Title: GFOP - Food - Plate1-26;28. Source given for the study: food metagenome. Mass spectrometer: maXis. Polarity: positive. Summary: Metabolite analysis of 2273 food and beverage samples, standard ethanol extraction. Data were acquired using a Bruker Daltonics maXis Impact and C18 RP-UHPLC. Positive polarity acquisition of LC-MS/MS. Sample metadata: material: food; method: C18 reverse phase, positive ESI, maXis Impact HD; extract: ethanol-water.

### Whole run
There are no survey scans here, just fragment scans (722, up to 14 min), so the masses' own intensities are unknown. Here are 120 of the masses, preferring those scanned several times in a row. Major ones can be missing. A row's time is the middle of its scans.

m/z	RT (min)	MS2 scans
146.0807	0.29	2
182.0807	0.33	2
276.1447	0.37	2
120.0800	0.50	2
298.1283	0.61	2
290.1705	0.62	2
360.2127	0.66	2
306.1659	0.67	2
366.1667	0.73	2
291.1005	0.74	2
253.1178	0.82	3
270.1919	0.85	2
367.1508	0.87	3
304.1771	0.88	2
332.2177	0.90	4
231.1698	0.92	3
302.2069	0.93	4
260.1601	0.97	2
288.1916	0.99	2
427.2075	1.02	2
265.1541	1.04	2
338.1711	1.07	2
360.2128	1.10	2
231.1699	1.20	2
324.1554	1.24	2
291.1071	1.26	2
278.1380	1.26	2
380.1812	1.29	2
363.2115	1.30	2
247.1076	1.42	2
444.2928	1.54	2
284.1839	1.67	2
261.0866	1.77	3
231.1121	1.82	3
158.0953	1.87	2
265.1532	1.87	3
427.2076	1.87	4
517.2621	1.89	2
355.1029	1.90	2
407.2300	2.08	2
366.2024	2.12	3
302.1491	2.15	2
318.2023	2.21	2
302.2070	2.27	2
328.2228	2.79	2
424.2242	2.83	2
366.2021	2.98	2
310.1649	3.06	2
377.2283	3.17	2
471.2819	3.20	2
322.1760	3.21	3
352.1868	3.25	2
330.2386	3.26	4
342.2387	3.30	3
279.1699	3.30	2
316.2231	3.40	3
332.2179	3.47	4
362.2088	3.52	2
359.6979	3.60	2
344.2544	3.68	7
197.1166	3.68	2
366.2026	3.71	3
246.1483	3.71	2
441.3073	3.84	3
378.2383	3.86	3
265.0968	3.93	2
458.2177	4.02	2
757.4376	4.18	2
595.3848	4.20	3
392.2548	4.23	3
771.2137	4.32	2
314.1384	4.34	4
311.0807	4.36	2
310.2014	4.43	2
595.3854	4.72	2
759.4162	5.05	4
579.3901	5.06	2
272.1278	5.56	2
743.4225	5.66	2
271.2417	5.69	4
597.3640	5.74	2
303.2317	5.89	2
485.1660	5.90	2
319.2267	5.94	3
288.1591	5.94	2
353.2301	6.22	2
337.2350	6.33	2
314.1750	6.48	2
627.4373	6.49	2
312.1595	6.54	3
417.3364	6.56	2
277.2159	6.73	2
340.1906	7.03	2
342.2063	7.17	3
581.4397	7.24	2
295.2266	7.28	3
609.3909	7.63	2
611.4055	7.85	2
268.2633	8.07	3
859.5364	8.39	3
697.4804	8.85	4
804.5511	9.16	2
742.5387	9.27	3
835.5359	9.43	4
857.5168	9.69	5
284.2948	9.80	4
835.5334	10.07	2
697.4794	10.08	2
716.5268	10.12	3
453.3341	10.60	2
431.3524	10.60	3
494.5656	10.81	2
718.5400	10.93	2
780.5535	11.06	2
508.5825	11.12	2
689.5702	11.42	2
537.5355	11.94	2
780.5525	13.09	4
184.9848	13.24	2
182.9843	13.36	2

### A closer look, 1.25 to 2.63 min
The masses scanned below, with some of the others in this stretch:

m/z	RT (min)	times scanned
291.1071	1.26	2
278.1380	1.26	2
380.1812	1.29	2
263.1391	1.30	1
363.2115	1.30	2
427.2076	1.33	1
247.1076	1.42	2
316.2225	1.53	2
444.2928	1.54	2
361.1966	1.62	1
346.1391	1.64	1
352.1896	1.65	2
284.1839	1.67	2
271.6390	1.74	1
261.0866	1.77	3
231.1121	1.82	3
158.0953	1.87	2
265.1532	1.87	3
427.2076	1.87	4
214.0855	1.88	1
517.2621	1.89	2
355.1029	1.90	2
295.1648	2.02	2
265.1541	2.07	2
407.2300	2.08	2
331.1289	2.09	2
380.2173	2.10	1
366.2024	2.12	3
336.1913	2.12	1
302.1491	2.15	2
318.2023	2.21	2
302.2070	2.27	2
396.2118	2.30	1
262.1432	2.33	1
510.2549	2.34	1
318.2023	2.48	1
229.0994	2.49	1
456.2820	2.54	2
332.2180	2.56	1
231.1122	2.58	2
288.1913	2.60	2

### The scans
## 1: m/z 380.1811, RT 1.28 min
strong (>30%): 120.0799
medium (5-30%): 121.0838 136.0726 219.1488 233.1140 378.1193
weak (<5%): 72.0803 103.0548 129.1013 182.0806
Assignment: Tentatively Asp-Val-Phe, CC(C)C(NC(=O)C(N)CC(=O)O)C(=O)NC(Cc1ccccc1)C(=O)O or a related isomer (C18H25N3O6, [M+H]+).
Assigned peaks: 120.0799: C8H10N+; 219.1488: C13H19N2O+

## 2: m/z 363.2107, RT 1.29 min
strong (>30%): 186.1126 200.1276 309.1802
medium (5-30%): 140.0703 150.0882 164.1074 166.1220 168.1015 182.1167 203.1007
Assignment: C16H31N2O7+; most likely C16H30N2O7 as [M+H]+. No structure assigned.
Assigned peaks: 140.0703: C7H10NO2+; 166.1220: C10H16NO+; 168.1015: C9H14NO2+; 182.1167: C10H16NO2+; 200.1276: C10H18NO3+; 203.1007: C8H15N2O4+; 309.1802: C16H25N2O4+ (loss of 3 H2O)

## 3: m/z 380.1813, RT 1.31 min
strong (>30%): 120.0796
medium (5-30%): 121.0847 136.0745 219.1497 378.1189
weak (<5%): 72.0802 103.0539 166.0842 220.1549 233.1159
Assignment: Tentatively Asp-Val-Phe, CC(C)C(NC(=O)C(N)CC(=O)O)C(=O)NC(Cc1ccccc1)C(=O)O or a related isomer (C18H25N3O6, [M+H]+).
Assigned peaks: 72.0802: C4H10N+; 120.0796: C8H10N+; 136.0745: C8H10NO+

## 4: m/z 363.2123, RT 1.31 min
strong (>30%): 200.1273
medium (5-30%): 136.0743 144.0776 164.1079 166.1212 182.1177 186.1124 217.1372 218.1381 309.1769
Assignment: C16H31N2O7+; most likely C16H30N2O7 as [M+H]+. No structure assigned. A better scan would help confirm this.
Assigned peaks: 136.0743: C8H10NO+; 166.1212: C10H16NO+; 186.1124: C9H16NO3+; 200.1273: C10H18NO3+; 218.1381: C10H20NO4+

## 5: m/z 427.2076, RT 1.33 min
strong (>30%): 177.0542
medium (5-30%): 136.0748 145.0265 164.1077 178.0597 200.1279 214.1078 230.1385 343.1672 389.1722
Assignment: Tentative composition C20H31N2O8+.
Assigned peaks: 136.0748: C8H10NO+; 177.0542: C10H9O3+; 200.1279: C10H18NO3+; 214.1078: C13H14N2O+•; 230.1385: C11H20NO4+

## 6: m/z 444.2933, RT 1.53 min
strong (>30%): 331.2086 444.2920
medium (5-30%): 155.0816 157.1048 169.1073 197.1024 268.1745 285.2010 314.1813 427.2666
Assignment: Precursor loses NH3 to 427.2666. Small ions: 169.1073 C7H13N4O+.

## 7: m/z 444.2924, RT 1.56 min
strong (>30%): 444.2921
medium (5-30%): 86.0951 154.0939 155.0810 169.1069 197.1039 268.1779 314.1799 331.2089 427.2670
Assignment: Small ions: 169.1069 C7H13N4O+, 86.0951 C5H12N+.

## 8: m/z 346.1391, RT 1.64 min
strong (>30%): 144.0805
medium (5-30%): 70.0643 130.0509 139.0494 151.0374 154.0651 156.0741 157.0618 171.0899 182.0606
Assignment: Tentative formulas, best first: C17H20N3O5+ 0.77. Top candidate: [M+H]+ of C17H19N3O5. Assuming C17H20N3O5+: fragments: 171.0899 C11H11N2+, 154.0651 C11H8N+, 151.0374 C8H7O3+, 144.0805 C10H10N+, 139.0494 C6H7N2O2+, 70.0643 C4H8N+.

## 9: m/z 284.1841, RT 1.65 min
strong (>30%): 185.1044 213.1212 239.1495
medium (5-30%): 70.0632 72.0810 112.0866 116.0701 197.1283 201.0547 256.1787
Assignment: Tentative composition C15H26NO4+. This spectrum alone may not be enough to confirm it.
Assigned peaks: 72.0810: C4H10N+; 116.0701: C5H10NO2+; 239.1495: C13H21NO3+•

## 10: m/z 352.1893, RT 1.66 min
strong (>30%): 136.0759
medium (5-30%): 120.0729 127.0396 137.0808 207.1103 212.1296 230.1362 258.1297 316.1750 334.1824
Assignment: Small ions: 136.0759 C8H10NO+.

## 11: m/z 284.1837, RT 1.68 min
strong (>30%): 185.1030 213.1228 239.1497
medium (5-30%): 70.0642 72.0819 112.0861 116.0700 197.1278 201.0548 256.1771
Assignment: Tentative composition C15H26NO4+. This spectrum alone may not be enough to confirm it.

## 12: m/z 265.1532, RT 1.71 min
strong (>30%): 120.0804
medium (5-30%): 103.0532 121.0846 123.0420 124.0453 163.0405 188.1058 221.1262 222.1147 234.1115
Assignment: Tentatively Phenylalanylvaline, CC(C)C(NC(=O)C(N)Cc1ccccc1)C(=O)O or a related isomer (C14H20N2O3, [M+H]+). A better scan would help confirm this.
Assigned peaks: 103.0532: C8H7+; 120.0804: C8H10N+; 188.1058: C12H14NO+ (loss of C2H7NO2); 221.1262: C12H17N2O2+ (loss of C2H4O); 234.1115: C13H16NO3+ (loss of CH5N)

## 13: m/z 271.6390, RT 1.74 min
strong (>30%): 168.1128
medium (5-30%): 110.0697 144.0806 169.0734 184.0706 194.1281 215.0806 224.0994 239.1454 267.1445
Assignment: Unassigned.

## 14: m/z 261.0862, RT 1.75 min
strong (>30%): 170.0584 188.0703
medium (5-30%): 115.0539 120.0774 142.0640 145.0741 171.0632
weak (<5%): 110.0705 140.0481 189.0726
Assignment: Tentatively O=C(O)C1Cc2c([nH]c3ccccc23)C(C(=O)O)N1 (C13H12N2O4, [M+H]+).
Chance of each structure for C13H12N2O4 [M+H]+: O=C(O)C1Cc2c([nH]c3ccccc23)C(C(=O)O)N1, p=59%; something else, p=41%
Assigned peaks: 115.0539: C9H7+; 142.0640: C10H8N+; 170.0584: C11H8NO+ (loss of C2H5NO3); 188.0703: C11H10NO2+ (loss of C2H3NO2)

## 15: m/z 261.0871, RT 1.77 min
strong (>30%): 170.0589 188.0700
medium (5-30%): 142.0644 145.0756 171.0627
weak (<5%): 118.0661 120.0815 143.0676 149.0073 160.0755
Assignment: Tentatively O=C(O)C1Cc2c([nH]c3ccccc23)C(C(=O)O)N1 (C13H12N2O4, [M+H]+).
Chance of each structure for C13H12N2O4 [M+H]+: O=C(O)C1Cc2c([nH]c3ccccc23)C(C(=O)O)N1, p=59%; something else, p=41%
Assigned peaks: 142.0644: C10H8N+; 145.0756: C9H9N2+; 170.0589: C11H8NO+ (loss of C2H5NO3); 188.0700: C11H10NO2+ (loss of C2H3NO2)

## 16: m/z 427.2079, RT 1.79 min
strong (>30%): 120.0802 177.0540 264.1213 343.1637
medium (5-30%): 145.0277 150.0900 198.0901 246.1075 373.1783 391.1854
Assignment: C20H31N2O8+; most likely C20H30N2O8 as [M+H]+. No structure assigned. A better scan would help confirm this.
Chance of each structure for C20H30N2O8 [M+H]+: COc1cc(C=CC(=O)NCCCCNCC(=O)C(O)C(O)C(O)CO)ccc1O (in silico), p=17%; something else, p=83%
Assigned peaks: 120.0802: C8H10N+; 145.0277: C9H5O2+; 150.0900: C9H12NO+; 177.0540: C10H9O3+; 198.0901: C13H12NO+; 264.1213: C14H18NO4+; 343.1637: C19H23N2O4+; 391.1854: C20H27N2O6+ (loss of 2 H2O)

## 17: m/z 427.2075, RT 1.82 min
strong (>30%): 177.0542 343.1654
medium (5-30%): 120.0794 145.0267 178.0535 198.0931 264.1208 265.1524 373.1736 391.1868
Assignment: C20H31N2O8+; most likely C20H30N2O8 as [M+H]+. No structure assigned. A better scan would help confirm this.
Chance of each structure for C20H30N2O8 [M+H]+: COc1cc(C=CC(=O)NCCCCNCC(=O)C(O)C(O)C(O)CO)ccc1O (in silico), p=17%; something else, p=83%
Assigned peaks: 120.0794: C8H10N+; 145.0267: C9H5O2+; 177.0542: C10H9O3+; 264.1208: C14H18NO4+; 265.1524: C14H21N2O3+; 373.1736: C20H25N2O5+ (loss of 3 H2O)

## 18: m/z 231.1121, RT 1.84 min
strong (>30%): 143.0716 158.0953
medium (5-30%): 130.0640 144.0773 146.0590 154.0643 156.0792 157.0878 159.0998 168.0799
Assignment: C13H14N2O2, seen as [M+H]+. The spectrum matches Tetrahydroharman-3-carboxylic acid, N1C(C(=O)O)Cc2c([nH]c3ccccc23)C1C (MSI level 2). Compound class: Alkaloids and derivatives > Harmala alkaloids.
Assigned peaks: 130.0640: C9H8N+ indolylmethyl (quinolinium); 143.0716: C10H9N+•; 146.0590: C9H8NO+ (loss of C4H7NO); 154.0643: C11H8N+ (loss of C2H7NO2); 156.0792: C11H10N+ (loss of C2H5NO2); 157.0878: C11H11N+•; 158.0953: C11H12N+ (loss of C2H3NO2); 168.0799: C12H10N+ (loss of CH5NO2)

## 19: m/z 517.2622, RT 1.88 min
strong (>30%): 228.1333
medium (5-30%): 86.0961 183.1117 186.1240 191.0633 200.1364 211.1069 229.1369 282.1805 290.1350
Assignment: Small ions: 86.0961 C5H12N+.

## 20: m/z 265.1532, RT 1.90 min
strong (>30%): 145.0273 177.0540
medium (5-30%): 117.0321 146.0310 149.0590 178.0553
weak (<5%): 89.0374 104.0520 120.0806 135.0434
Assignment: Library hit: Feruloylputrescine; C14H20N2O3; [M+H]+; COc1cc(C=CC(=O)NCCCCN)ccc1O. Isomers are not excluded. Compound class: Cinnamic acids and derivatives.
Assigned peaks: 89.0374: C7H5+; 117.0321: C8H5O+; 135.0434: C8H7O2+; 145.0273: C9H5O2+; 149.0590: C9H9O2+ from *C=Cc1ccc(O)c(OC)c1; 177.0540: C10H9O3+ feruloyl acylium

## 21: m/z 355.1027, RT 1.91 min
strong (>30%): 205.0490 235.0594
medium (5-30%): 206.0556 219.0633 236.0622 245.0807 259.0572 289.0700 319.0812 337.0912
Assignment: Tentatively Biflorin, Cc1cc(=O)c2c(O)c(C3OC(CO)C(O)C(O)C3O)c(O)cc2o1 or a related isomer (C16H18O9, [M+H]+).
Chance of each structure for C16H18O9 [M+H]+: Biflorin, Cc1cc(=O)c2c(O)c(C3OC(CO)C(O)C(O)C3O)c(O)cc2o1, p=37%; Isobiflorin, Cc1cc(=O)c2c(O)cc(O)c(C3OC(CO)C(O)C(O)C3O)c2o1, p=21%; something else, p=42%
Assigned peaks: 205.0490: C11H9O4+; 206.0556: C11H10O4+•; 219.0633: C12H11O4+; 235.0594: C12H11O5+; 245.0807: C14H13O4+; 259.0572: C14H11O5+; 289.0700: C15H13O6+; 319.0812: C16H15O7+ (loss of 2 H2O); 337.0912: C16H17O8+ (loss of H2O)

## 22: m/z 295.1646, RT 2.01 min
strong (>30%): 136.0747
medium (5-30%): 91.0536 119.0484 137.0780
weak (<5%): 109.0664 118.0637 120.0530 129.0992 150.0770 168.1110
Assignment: H-Tyr-Leu-OH, C15H22N2O4, [M+H]+, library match (level 2). SMILES CC(C)CC(NC(=O)C(N)Cc1ccc(O)cc1)C(=O)O The spectrum does not separate it from H-Tyr-Ile-OH (CCC(C)C(NC(=O)C(N)Cc1ccc(O)cc1)C(=O)O). Compound class: Organic acids and derivatives > Carboxylic acids and derivatives.
Assigned peaks: 91.0536: C7H7+; 119.0484: C8H7O+; 136.0747: C8H10NO+

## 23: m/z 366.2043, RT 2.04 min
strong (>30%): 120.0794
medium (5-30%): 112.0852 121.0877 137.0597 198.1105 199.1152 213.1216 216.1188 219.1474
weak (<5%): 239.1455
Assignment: C18H28N3O5+; most likely C18H27N3O5 as [M+H]+. No structure assigned. A better scan would help confirm this.
Assigned peaks: 120.0794: C8H10N+; 137.0597: C8H9O2+; 198.1105: C10H16NO3+; 213.1216: C10H17N2O3+; 219.1474: C13H19N2O+

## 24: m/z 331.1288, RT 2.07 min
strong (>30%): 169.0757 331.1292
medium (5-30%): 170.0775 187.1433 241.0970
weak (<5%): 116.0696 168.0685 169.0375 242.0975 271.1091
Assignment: Tentative composition C17H19N2O5+. Another ion of the same compound would help confirm this.
Assigned peaks: 116.0696: C5H10NO2+; 169.0757: C11H9N2+; 241.0970: C14H13N2O2+ (loss of C3H6O3); 331.1292: C17H19N2O5+ (precursor)

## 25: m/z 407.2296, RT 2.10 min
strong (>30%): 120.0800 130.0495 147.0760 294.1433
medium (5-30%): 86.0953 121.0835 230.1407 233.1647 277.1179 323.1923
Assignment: Tentatively Phe-Leu-Gln, CC(C)CC(NC(=O)C(N)Cc1ccccc1)C(=O)NC(CCC(N)=O)C(=O)O or a related isomer (C20H30N4O5, [M+H]+). Likely class: Polypeptides.
Chance of each structure for C20H30N4O5 [M+H]+: Phe-Leu-Gln, CC(C)CC(NC(=O)C(N)Cc1ccccc1)C(=O)NC(CCC(N)=O)C(=O)O, p=23%; Phe-Ile-Gln, CCC(C)C(NC(=O)C(N)Cc1ccccc1)C(=O)NC(CCC(N)=O)C(=O)O, p=8%; something else, p=69%
Assigned peaks: 86.0953: C5H12N+; 120.0800: C8H10N+; 130.0495: C5H8NO3+; 147.0760: C5H11N2O3+; 230.1407: C14H18N2O+•; 233.1647: C14H21N2O+; 277.1179: C14H17N2O4+; 294.1433: C14H20N3O4+

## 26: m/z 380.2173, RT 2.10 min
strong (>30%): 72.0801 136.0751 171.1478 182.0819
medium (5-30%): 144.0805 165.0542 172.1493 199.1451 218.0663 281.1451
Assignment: [M+H]+ of C19H29N3O5; probably Val-Val-Tyr, CC(C)C(N)C(=O)NC(C(=O)NC(Cc1ccc(O)cc1)C(=O)O)C(C)C or a near isomer. Likely class: Polypeptides.
Assigned peaks: 72.0801: C4H10N+; 136.0751: C8H10NO+; 144.0805: C10H10N+; 165.0542: C9H9O3+; 171.1478: C9H19N2O+; 182.0819: C12H10N2+•

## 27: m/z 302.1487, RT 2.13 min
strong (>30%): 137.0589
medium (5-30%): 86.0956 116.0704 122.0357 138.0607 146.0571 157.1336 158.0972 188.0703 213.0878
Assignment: C16H20N3O3+; most likely C16H19N3O3 as [M+H]+. No structure assigned. A better scan would help confirm this.
Chance of each structure for C16H19N3O3 [M+H]+: CC(NC(=O)C1Cc2c([nH]c3ccccc23)C(C)N1)C(=O)O (in silico), p=16%; something else, p=84%
Assigned peaks: 86.0956: C5H12N+; 116.0704: C5H10NO2+; 137.0589: C8H9O2+; 188.0703: C11H10NO2+

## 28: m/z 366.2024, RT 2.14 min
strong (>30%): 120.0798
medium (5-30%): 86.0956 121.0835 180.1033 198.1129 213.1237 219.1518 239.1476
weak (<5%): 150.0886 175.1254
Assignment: Tentatively Thr-Phe-Val, CC(C)C(NC(=O)C(Cc1ccccc1)NC(=O)C(N)C(C)O)C(=O)O or a related isomer (C18H27N3O5, [M+H]+).
Assigned peaks: 86.0956: C5H12N+; 120.0798: C8H10N+

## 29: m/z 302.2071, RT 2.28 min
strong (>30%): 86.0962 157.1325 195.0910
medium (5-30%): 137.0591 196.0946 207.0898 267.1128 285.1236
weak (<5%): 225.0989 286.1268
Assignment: C14H28N3O4+; most likely C14H27N3O4 as [M+H]+. No structure assigned. Much of the strong signal is not assigned to this ion.

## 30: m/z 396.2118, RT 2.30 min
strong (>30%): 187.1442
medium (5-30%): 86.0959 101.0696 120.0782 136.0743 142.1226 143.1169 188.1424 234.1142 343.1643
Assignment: The ion is C19H30N3O6+.

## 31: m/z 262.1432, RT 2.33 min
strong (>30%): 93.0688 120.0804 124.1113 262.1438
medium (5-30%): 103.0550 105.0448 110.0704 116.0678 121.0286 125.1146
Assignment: Tentatively Cochlearine, CN1C2CCC1CC(OC(=O)c1cccc(O)c1)C2 or a related isomer (C15H19NO3, [M+H]+).
Chance of each structure for C15H19NO3 [M+H]+: Cochlearine, CN1C2CCC1CC(OC(=O)c1cccc(O)c1)C2, p=38%; O-(4-Hydroxybenzoyl)tropine, CN1C2CCC1CC(OC(=O)c1ccc(O)cc1)C2, p=30%; something else, p=32%
Assigned peaks: 93.0688: C7H9+; 120.0804: C8H10N+; 121.0286: C7H5O2+; 124.1113: C8H14N+; 262.1438: C15H20NO3+ (precursor)

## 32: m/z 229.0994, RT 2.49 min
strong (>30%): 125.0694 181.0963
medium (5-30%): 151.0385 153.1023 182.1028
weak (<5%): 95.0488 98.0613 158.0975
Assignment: Tentatively cyclo(methionylpropyl), CSCCC1NC(=O)C2CCCN2C1=O or a related isomer (C10H16N2O2S, [M+H]+).
Assigned peaks: 95.0488: C6H7O+; 125.0694: C6H9N2O+; 153.1023: C8H13N2O+ (loss of C2H4OS); 181.0963: C9H13N2O2+ (loss of CH4S)

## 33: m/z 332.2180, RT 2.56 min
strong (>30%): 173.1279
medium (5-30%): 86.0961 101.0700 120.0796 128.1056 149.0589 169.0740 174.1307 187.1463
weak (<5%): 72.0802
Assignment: C15H30N3O5+; most likely C15H29N3O5 as [M+H]+. No structure assigned. Likely class: Carboxylic acids and derivatives.
Chance of each structure for C15H29N3O5 [M+H]+: Thr-Val-Ile, CCC(C)C(NC(=O)C(NC(=O)C(N)C(C)O)C(C)C)C(=O)O, p=19%; Thr-Val-Leu, CC(C)CC(NC(=O)C(NC(=O)C(N)C(C)O)C(C)C)C(=O)O, p=17%; something else, p=64%
Assigned peaks: 72.0802: C4H10N+; 86.0961: C5H12N+; 101.0700: C4H9N2O+; 120.0796: C8H10N+; 128.1056: C7H14NO+; 149.0589: C9H9O2+; 173.1279: C8H17N2O2+; 187.1463: C14H19+

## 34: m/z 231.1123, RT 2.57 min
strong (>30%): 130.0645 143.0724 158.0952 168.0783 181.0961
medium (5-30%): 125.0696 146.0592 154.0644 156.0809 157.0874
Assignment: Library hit: Tetrahydroharman-3-carboxylic acid; C13H14N2O2; [M+H]+; CC1NC(C(=O)O)Cc2c1[nH]c1ccccc21. (Alkaloids and derivatives > Harmala alkaloids).
Assigned peaks: 130.0645: C9H8N+ indolylmethyl (quinolinium); 143.0724: C10H9N+•; 146.0592: C9H8NO+ (loss of C4H7NO); 154.0644: C11H8N+ (loss of C2H7NO2); 157.0874: C11H11N+•; 158.0952: C11H12N+ (loss of C2H3NO2)

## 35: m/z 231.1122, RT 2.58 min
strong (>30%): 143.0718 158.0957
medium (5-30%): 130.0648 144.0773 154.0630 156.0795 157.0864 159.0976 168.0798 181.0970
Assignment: C13H14N2O2, seen as [M+H]+. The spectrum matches Tetrahydroharman-3-carboxylic acid, CC1NC(C(=O)O)Cc2c1[nH]c1ccccc21 (MSI level 2). Compound class: Harmala alkaloids.
Assigned peaks: 130.0648: C9H8N+ indolylmethyl (quinolinium); 143.0718: C10H9N+•; 156.0795: C11H10N+ (loss of C2H5NO2); 158.0957: C11H12N+ (loss of C2H3NO2); 168.0798: C12H10N+ (loss of CH5NO2)

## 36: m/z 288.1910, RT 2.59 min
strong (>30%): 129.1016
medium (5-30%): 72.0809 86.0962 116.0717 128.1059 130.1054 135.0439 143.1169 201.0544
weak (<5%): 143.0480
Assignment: C13H26N3O4+; most likely C13H25N3O4 as [M+H]+. No structure assigned. Likely class: Carboxylic acids and derivatives.
Chance of each structure for C13H25N3O4 [M+H]+: Gly-Val-Leu, CC(C)CC(NC(=O)C(NC(=O)CN)C(C)C)C(=O)O, p=26%; Gly-Val-Ile, CCC(C)C(NC(=O)C(NC(=O)CN)C(C)C)C(=O)O, p=7%; something else, p=67%
Assigned peaks: 72.0809: C4H10N+; 86.0962: C5H12N+; 128.1059: C7H14NO+; 129.1016: C6H13N2O+; 135.0439: C8H7O2+; 143.0480: C10H7O+; 143.1169: C7H15N2O+

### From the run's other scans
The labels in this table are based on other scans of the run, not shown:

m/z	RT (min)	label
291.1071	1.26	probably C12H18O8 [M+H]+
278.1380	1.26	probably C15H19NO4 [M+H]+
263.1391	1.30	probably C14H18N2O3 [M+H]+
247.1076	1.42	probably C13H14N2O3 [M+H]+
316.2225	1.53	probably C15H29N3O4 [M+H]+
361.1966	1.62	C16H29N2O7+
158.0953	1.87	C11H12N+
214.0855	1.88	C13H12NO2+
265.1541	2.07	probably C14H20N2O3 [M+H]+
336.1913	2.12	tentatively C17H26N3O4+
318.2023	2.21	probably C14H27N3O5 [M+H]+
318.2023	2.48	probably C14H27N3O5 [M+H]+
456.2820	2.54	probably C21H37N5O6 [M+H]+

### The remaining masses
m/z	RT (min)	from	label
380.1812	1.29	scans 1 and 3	tentatively Asp-Val-Phe or an isomer, C18H25N3O6 [M+H]+
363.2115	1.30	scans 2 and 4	probably C16H30N2O7 [M+H]+
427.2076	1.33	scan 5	tentatively C20H31N2O8+
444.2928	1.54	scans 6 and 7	not assigned
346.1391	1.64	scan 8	not assigned
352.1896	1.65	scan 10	not assigned
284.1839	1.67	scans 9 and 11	tentatively C15H26NO4+
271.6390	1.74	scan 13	not assigned
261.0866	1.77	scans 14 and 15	tentatively O=C(O)C1Cc2c([nH]c3ccccc23)C(C(=O)O)N1, C13H12N2O4 [M+H]+
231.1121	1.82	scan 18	putatively Tetrahydroharman-3-carboxylic acid, C13H14N2O2 [M+H]+
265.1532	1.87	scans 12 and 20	putatively Feruloylputrescine, C14H20N2O3 [M+H]+
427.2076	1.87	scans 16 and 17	probably C20H30N2O8 [M+H]+
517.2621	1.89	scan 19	not assigned
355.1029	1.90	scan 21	tentatively Biflorin or an isomer, C16H18O9 [M+H]+
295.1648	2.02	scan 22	putatively H-Tyr-Leu-OH or an isomer, C15H22N2O4 [M+H]+
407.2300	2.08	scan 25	tentatively Phe-Leu-Gln or an isomer, C20H30N4O5 [M+H]+
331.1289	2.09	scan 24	tentatively C17H19N2O5+
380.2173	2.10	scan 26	likely Val-Val-Tyr or an isomer, C19H29N3O5 [M+H]+
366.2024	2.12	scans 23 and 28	tentatively Thr-Phe-Val or an isomer, C18H27N3O5 [M+H]+
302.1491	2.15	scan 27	probably C16H19N3O3 [M+H]+
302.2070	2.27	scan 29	probably C14H27N3O4 [M+H]+ (the spectrum may be mixed)
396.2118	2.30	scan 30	probably C19H30N3O6+
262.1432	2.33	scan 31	tentatively Cochlearine or an isomer, C15H19NO3 [M+H]+
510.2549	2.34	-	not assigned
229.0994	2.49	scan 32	tentatively cyclo(methionylpropyl) or an isomer, C10H16N2O2S [M+H]+
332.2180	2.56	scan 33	probably C15H29N3O5 [M+H]+
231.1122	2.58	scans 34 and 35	putatively Tetrahydroharman-3-carboxylic acid, C13H14N2O2 [M+H]+
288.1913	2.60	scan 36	probably C13H25N3O4 [M+H]+